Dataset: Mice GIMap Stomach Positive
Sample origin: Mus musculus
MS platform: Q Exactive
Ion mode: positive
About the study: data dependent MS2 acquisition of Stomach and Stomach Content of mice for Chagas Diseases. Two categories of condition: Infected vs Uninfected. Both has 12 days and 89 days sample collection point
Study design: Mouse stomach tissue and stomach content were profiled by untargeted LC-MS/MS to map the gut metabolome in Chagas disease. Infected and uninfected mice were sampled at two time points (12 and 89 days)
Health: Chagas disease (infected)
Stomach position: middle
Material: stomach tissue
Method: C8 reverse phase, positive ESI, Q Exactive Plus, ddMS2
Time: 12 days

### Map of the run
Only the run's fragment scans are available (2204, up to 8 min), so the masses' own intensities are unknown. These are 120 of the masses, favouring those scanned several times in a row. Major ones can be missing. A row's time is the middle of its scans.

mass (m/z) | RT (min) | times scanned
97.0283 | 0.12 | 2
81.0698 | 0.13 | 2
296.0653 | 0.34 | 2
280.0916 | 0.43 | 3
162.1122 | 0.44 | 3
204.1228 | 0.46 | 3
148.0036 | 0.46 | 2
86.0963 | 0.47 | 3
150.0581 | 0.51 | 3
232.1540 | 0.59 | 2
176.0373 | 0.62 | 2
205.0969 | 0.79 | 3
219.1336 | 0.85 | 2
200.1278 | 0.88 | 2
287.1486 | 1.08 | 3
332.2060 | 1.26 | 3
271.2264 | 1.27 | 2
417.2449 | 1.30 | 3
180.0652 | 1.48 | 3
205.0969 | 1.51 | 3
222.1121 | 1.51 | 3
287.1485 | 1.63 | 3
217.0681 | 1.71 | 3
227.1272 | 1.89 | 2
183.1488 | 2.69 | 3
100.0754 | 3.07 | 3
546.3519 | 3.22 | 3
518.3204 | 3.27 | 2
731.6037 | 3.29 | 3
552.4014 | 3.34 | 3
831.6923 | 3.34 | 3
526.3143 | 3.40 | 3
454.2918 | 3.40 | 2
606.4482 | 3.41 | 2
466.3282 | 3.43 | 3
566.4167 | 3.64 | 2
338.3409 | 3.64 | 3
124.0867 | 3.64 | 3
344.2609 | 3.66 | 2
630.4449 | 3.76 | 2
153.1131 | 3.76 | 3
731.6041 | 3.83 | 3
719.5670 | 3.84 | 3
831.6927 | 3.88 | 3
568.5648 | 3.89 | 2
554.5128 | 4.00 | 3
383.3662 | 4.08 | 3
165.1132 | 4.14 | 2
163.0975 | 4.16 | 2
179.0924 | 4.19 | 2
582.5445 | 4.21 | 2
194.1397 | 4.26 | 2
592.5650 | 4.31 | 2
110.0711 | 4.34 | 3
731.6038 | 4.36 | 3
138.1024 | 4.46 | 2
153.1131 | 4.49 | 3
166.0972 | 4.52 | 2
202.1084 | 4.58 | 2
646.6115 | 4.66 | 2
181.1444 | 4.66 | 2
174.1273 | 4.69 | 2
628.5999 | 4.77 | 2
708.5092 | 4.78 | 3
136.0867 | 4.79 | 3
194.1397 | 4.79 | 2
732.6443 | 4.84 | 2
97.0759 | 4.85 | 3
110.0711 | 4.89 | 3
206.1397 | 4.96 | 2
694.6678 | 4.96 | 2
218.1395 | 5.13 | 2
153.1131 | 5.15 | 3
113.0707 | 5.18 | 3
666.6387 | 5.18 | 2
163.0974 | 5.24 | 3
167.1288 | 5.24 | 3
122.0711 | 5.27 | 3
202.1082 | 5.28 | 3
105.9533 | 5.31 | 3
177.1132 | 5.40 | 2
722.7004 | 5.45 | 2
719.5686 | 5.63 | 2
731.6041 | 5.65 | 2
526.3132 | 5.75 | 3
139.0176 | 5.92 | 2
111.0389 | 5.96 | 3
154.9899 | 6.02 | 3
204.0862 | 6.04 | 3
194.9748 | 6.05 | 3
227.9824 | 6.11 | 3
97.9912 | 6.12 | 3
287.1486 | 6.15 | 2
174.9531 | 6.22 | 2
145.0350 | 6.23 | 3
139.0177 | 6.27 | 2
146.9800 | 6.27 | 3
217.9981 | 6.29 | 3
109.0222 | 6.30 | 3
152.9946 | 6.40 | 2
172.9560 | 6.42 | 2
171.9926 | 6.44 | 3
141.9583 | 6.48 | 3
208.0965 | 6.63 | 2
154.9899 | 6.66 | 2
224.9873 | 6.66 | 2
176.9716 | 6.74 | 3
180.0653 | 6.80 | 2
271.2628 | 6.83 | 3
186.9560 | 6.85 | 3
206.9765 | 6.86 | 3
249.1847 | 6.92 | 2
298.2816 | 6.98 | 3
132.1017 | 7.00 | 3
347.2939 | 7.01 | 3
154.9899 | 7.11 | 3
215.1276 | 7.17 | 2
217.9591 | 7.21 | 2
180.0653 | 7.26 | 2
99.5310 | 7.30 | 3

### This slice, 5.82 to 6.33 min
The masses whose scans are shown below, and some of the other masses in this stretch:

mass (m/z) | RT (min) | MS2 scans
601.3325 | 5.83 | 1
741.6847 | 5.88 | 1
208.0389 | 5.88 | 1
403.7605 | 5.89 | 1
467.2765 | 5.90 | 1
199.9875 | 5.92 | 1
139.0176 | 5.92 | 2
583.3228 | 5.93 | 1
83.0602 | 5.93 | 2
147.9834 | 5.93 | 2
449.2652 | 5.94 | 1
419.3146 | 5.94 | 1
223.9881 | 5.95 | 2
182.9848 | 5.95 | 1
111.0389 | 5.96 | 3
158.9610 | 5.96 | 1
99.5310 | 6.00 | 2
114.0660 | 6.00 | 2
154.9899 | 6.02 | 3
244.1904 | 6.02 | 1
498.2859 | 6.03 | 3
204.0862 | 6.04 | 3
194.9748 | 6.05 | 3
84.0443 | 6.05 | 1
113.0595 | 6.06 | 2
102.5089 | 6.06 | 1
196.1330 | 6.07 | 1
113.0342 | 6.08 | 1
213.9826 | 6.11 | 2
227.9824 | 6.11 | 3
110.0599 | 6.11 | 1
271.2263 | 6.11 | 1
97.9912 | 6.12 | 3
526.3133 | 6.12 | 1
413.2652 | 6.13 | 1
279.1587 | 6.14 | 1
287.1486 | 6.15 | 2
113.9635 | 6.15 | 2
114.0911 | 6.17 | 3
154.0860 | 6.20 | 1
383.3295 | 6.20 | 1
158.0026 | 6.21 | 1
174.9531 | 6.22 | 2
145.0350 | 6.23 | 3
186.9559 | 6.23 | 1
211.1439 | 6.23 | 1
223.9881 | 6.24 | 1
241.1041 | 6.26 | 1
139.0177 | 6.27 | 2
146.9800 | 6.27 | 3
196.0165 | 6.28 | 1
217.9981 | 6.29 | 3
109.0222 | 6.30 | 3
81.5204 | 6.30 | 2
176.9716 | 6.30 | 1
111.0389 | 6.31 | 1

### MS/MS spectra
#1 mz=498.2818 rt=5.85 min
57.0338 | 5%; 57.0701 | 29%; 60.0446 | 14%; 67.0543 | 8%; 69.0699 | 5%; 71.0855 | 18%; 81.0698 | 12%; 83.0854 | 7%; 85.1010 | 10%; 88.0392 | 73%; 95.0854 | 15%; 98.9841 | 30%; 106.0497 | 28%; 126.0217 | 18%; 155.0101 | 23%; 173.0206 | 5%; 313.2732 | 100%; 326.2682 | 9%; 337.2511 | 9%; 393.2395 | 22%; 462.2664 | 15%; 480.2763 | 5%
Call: A weak lead: LPS 16:0, C22H44NO9P, [M+H]+. This scan alone may not settle the call. Estimated probability 0.69.

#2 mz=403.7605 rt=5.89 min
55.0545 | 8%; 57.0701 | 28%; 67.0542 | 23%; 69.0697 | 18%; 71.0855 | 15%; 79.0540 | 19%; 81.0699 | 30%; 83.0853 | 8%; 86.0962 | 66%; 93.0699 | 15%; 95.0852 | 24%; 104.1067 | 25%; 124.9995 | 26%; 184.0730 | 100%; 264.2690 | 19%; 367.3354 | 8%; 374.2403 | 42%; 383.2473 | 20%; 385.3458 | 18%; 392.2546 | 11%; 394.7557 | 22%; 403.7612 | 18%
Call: Low-mass fragments fit 104.1067 C5H14NO+, 95.0852 C7H11+, 86.0962 C5H12N+, 81.0699 C6H9+, 57.0701 C4H9+.

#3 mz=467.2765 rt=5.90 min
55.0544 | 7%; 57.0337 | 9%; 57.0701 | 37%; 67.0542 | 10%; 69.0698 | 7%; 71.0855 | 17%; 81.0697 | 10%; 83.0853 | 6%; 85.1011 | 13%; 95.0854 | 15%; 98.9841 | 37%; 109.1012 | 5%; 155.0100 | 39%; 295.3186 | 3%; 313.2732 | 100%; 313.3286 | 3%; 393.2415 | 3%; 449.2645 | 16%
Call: Assigned ions: 313.2732 C19H37O3+, 155.0100 C3H8O5P+. Ion formula probably C22H44O8P+. Estimated probability 0.68. Likely class: Glycerophospholipids.

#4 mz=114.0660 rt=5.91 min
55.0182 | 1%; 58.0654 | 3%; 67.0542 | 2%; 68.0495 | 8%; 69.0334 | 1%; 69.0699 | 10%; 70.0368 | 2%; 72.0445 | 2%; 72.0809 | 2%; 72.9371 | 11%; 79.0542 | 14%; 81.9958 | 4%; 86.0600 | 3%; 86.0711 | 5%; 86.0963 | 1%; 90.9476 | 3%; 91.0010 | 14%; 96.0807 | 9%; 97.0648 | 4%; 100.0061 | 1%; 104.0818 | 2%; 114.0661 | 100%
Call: Losses from the precursor: CO to 86.0711. Composition C4H8N3O+; not identified further. This scan alone may not settle the call.

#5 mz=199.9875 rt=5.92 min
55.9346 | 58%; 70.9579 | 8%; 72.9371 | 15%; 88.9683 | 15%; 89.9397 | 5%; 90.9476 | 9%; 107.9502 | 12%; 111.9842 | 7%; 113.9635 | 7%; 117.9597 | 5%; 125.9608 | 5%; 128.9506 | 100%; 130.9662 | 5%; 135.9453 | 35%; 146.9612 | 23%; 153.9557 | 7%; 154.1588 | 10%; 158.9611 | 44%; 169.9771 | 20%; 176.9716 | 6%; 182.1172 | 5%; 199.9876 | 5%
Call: Likely inorganic or metal-containing ion. Estimated probability 0.80.

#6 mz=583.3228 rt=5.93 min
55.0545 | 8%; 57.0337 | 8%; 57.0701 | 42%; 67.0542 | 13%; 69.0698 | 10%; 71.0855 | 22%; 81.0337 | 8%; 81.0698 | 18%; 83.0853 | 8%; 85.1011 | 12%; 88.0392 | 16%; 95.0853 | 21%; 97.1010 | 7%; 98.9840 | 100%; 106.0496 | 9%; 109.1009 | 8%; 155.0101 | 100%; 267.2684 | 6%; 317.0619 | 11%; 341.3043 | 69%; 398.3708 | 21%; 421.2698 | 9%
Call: Fragments: 341.3043 C21H41O3+, 155.0101 C3H8O5P+, 98.9840 H4O4P+. Probably LPI 18:0, C27H53O12P, as [M+H-H2O]+. Estimated probability 0.85.

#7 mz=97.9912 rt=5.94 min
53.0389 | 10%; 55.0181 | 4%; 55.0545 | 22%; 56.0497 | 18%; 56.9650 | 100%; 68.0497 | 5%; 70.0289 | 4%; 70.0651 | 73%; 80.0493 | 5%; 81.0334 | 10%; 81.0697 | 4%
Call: Unassigned.

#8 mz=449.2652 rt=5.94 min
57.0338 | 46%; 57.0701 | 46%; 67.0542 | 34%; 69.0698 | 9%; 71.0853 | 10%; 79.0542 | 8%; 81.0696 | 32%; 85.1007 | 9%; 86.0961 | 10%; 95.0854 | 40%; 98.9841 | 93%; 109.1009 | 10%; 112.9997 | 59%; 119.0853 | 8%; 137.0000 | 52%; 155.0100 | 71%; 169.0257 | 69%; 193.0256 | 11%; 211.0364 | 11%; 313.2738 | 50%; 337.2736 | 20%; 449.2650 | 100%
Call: Low-mass fragments fit 95.0854 C7H11+, 81.0696 C6H9+, 67.0542 C5H7+, 57.0701 C4H9+, 57.0338 C3H5O+.

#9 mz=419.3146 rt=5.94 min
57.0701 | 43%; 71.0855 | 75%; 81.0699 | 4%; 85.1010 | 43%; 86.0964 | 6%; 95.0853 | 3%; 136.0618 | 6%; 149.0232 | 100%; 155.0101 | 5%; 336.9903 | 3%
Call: Fragments: 149.0232 C8H5O3+, 71.0855 C5H11+. Likely formula C26H42O4 ([M+H]+, ion C26H43O4+). Estimated probability 0.97. Likely class: Benzene and substituted derivatives.

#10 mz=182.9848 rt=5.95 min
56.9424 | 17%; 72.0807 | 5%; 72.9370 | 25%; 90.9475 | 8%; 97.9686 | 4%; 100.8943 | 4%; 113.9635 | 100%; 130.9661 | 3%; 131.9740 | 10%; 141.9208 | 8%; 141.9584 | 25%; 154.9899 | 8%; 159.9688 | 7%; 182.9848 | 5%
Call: Likely inorganic or metal-containing ion. Estimated probability 0.80.

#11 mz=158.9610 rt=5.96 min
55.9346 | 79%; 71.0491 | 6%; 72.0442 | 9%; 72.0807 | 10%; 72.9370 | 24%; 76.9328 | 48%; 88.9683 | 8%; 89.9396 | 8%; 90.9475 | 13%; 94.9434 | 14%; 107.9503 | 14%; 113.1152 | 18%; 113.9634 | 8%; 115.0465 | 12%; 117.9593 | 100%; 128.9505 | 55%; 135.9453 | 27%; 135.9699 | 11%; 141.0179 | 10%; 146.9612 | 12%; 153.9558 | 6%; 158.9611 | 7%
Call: Likely inorganic or metal-containing ion. Estimated probability 0.80.

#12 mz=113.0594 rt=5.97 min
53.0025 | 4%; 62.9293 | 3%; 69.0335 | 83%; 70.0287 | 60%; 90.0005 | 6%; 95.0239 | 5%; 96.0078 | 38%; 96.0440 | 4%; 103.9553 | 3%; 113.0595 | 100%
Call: Peaks explained: 69.0335 C4H5O+, 53.0025 C3HO+. Composition C6H9O2+; not identified further.

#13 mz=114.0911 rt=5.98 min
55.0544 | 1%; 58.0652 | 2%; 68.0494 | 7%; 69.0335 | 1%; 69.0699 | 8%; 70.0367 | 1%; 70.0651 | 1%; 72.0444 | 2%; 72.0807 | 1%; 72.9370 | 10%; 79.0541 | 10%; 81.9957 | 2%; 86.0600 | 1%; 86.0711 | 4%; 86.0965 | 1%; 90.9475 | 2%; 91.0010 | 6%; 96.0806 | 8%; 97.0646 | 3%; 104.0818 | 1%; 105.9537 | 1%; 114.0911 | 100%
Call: Losses from the precursor: H2O to 96.0806, H2O + NH3 to 79.0541, CH3NO to 69.0699, C2H6O to 68.0494. Assigned ions: 96.0806 C6H10N+, 79.0541 C6H7+, 69.0699 C5H9+, 68.0494 C4H6N+. Likely formula C6H11NO ([M+H]+, ion C6H12NO+). Estimated probability 0.77.
Ranked candidates:
- Caprolactam, OC1=NCCCCC1 as [M+H]+ (0.34)
- Aminocaproic acid, NCCCCCC(=O)O as [M+H-H2O]+ (0.04)
- not listed (0.62)

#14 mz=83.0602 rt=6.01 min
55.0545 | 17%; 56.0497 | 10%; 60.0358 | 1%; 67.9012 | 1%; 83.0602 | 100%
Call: Losses from the precursor: HCN to 56.0497. Likely formula C4H6N2 ([M+H]+, ion C4H7N2+).

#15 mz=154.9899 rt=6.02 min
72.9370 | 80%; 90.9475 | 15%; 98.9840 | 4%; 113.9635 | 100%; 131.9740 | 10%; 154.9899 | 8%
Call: Likely inorganic or metal-containing ion. Estimated probability 0.80.

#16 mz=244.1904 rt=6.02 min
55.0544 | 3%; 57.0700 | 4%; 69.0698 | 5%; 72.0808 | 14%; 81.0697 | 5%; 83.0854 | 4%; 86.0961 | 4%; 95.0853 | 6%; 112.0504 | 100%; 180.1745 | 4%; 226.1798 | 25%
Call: Losses from the precursor: H2O to 226.1798. Assigned ions: 226.1798 C13H24NO2+, 95.0853 C7H11+, 72.0808 C4H10N+, 69.0698 C5H9+. Likely formula C13H25NO3 ([M+H]+, ion C13H26NO3+).

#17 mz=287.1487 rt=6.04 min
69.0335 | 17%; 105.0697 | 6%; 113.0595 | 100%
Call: Fragments: 113.0595 C6H9O2+, 105.0697 C8H9+, 69.0335 C4H5O+. [M+H]+ of C14H22O6; a weak lead is C=C(C)C(=O)OCCOCCOCCOC(=O)C(=C)C or something close to it. Estimated probability 0.51. Likely class: Carboxylic acids and derivatives.
Ranked candidates for C14H22O6 [M+H]+:
- C=C(C)C(=O)OCCOCCOCCOC(=O)C(=C)C (0.42)
- not listed (0.58)

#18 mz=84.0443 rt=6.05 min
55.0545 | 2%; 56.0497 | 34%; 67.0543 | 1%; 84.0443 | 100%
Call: Losses from the precursor: CO to 56.0497. Likely formula C4H5NO ([M+H]+, ion C4H6NO+). Estimated probability 0.80.

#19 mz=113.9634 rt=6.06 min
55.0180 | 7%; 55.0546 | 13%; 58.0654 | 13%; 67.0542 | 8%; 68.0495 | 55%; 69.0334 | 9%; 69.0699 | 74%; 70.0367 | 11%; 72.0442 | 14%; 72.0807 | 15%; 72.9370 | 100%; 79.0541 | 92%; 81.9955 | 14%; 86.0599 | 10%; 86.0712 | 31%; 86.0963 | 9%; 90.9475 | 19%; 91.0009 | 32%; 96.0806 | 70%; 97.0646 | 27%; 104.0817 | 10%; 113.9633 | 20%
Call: Reads as iron adduct ion (FeC2H4NO+). This scan alone may not settle the call. Estimated probability 0.95.

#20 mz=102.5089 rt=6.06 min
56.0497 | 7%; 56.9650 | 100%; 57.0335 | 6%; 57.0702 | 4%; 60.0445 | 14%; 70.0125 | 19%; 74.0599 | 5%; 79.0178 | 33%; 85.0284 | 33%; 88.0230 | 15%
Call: Unassigned.

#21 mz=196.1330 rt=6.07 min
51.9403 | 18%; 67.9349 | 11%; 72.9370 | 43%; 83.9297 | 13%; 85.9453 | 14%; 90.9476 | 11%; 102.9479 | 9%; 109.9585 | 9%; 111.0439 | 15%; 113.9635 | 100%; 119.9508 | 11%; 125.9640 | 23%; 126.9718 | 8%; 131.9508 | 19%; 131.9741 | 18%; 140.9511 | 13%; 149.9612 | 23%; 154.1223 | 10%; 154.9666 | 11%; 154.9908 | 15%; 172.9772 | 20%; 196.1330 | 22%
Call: Losses from the precursor: C2H2O to 154.1223. Ion formula probably C11H18NO2+. This ion alone may not settle the call. Some main peaks are unassigned, so the spectrum may be mixed.

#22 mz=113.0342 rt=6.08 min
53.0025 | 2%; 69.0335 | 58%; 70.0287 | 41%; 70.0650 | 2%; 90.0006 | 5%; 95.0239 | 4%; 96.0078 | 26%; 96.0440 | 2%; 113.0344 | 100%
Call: Losses from the precursor: NH3 to 96.0078, HNCO to 70.0287. Composition C4H5N2O2+; not identified further. Estimated probability 1.00. Likely class: Diazines.

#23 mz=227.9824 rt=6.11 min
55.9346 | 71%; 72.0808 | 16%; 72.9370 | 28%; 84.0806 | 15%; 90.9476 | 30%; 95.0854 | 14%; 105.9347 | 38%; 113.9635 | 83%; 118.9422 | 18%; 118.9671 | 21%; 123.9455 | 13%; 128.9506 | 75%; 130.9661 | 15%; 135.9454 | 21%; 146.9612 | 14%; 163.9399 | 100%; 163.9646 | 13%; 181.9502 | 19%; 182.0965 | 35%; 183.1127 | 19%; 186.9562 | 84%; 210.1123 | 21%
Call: Likely inorganic or metal-containing ion. Estimated probability 0.80.

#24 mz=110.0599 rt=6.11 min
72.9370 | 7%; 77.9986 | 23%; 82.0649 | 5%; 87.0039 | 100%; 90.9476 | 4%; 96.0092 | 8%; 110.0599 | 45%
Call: Ion formula probably C6H8NO+. Some main peaks are unassigned, so the spectrum may be mixed.

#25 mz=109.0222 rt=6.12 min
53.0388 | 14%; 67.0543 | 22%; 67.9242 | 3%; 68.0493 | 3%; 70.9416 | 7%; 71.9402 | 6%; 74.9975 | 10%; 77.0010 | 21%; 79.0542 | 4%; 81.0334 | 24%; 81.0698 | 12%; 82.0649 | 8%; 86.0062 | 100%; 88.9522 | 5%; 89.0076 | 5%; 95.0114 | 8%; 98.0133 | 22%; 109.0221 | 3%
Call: Unknown.

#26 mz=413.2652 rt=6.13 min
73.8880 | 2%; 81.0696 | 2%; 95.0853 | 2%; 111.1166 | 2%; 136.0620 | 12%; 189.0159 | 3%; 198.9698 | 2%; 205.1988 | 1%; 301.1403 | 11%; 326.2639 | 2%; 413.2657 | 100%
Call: Assigned product ions: 301.1403 C16H22NaO4+, 189.0159 C8H6NaO4+, 111.1166 C8H15+, 95.0853 C7H11+. Ion formula probably C24H38NaO4+. Estimated probability 0.86. Likely class: Benzene and substituted derivatives.

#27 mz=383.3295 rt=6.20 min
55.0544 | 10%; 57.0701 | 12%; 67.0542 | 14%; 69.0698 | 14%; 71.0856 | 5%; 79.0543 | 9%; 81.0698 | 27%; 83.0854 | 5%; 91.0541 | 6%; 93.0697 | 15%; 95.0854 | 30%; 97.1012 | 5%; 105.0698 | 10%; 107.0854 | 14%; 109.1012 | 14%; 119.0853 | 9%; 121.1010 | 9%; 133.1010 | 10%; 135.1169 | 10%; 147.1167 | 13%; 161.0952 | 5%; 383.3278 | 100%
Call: Formula candidates: C27H43O+, score 0.86. Under C27H43O+: assigned ions: 95.0854 C7H11+, 81.0698 C6H9+.

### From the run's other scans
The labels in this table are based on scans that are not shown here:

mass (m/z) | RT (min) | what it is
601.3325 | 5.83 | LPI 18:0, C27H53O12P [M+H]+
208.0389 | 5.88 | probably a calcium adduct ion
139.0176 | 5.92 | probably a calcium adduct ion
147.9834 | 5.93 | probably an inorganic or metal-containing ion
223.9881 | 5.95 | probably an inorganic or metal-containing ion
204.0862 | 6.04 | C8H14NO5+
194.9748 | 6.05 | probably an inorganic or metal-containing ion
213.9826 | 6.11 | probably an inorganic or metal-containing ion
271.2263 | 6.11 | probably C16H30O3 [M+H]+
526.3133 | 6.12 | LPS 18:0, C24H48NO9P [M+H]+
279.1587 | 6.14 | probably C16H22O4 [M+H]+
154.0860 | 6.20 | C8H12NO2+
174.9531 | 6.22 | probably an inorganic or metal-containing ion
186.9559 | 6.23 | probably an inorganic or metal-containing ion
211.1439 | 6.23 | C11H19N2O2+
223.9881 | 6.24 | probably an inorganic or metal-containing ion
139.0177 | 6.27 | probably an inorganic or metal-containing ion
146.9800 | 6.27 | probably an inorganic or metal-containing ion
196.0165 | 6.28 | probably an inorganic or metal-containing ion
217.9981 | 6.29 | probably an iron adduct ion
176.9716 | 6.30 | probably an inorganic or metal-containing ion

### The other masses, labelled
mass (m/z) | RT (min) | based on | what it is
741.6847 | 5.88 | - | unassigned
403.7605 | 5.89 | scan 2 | unassigned
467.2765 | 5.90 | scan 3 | tentatively C22H44O8P+
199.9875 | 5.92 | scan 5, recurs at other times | probably an inorganic or metal-containing ion (perhaps background, or a peak's tail)
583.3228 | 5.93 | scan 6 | likely LPI 18:0, C27H53O12P [M+H-H2O]+
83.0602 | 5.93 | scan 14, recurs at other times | probably C4H6N2 [M+H]+ (perhaps background, or a peak's tail)
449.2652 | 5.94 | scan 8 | unassigned
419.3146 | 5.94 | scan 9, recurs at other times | probably C26H42O4 [M+H]+ (perhaps background, or a peak's tail)
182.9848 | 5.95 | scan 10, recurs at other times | probably an inorganic or metal-containing ion (perhaps background, or a peak's tail)
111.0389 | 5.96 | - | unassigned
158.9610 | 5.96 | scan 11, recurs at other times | probably an inorganic or metal-containing ion (perhaps background, or a peak's tail)
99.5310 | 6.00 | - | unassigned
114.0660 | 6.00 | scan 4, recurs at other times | probably C4H8N3O+ (perhaps background, or a peak's tail)
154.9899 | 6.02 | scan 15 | probably an inorganic or metal-containing ion
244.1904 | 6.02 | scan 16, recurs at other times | probably C13H25NO3 [M+H]+ (perhaps background, or a peak's tail)
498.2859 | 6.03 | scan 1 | tentatively LPS 16:0, C22H44NO9P [M+H]+
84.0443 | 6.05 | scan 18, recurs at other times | probably C4H5NO [M+H]+ (perhaps background, or a peak's tail)
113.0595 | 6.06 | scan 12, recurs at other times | probably C6H9O2+ (perhaps background, or a peak's tail)
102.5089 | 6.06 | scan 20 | unassigned
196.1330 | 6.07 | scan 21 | tentatively C11H18NO2+ (the spectrum may be mixed)
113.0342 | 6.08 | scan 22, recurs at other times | C4H5N2O2+ (perhaps background, or a peak's tail)
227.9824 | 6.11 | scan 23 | probably an inorganic or metal-containing ion
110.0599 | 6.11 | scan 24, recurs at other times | tentatively C6H8NO+ (the spectrum may be mixed) (perhaps background, or a peak's tail)
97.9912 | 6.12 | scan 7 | unassigned
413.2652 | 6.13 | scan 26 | tentatively C24H38NaO4+
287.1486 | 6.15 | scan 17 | tentatively C=C(C)C(=O)OCCOCCOCCOC(=O)C(=C)C or an isomer, C14H22O6 [M+H]+, usually a lab contaminant
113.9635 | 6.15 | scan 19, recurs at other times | probably an iron adduct ion (perhaps background, or a peak's tail)
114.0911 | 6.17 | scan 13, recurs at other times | probably C6H11NO [M+H]+ (perhaps background, or a peak's tail)
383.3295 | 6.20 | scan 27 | unassigned
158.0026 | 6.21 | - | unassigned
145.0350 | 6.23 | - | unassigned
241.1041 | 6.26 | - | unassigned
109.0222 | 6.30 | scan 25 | unassigned
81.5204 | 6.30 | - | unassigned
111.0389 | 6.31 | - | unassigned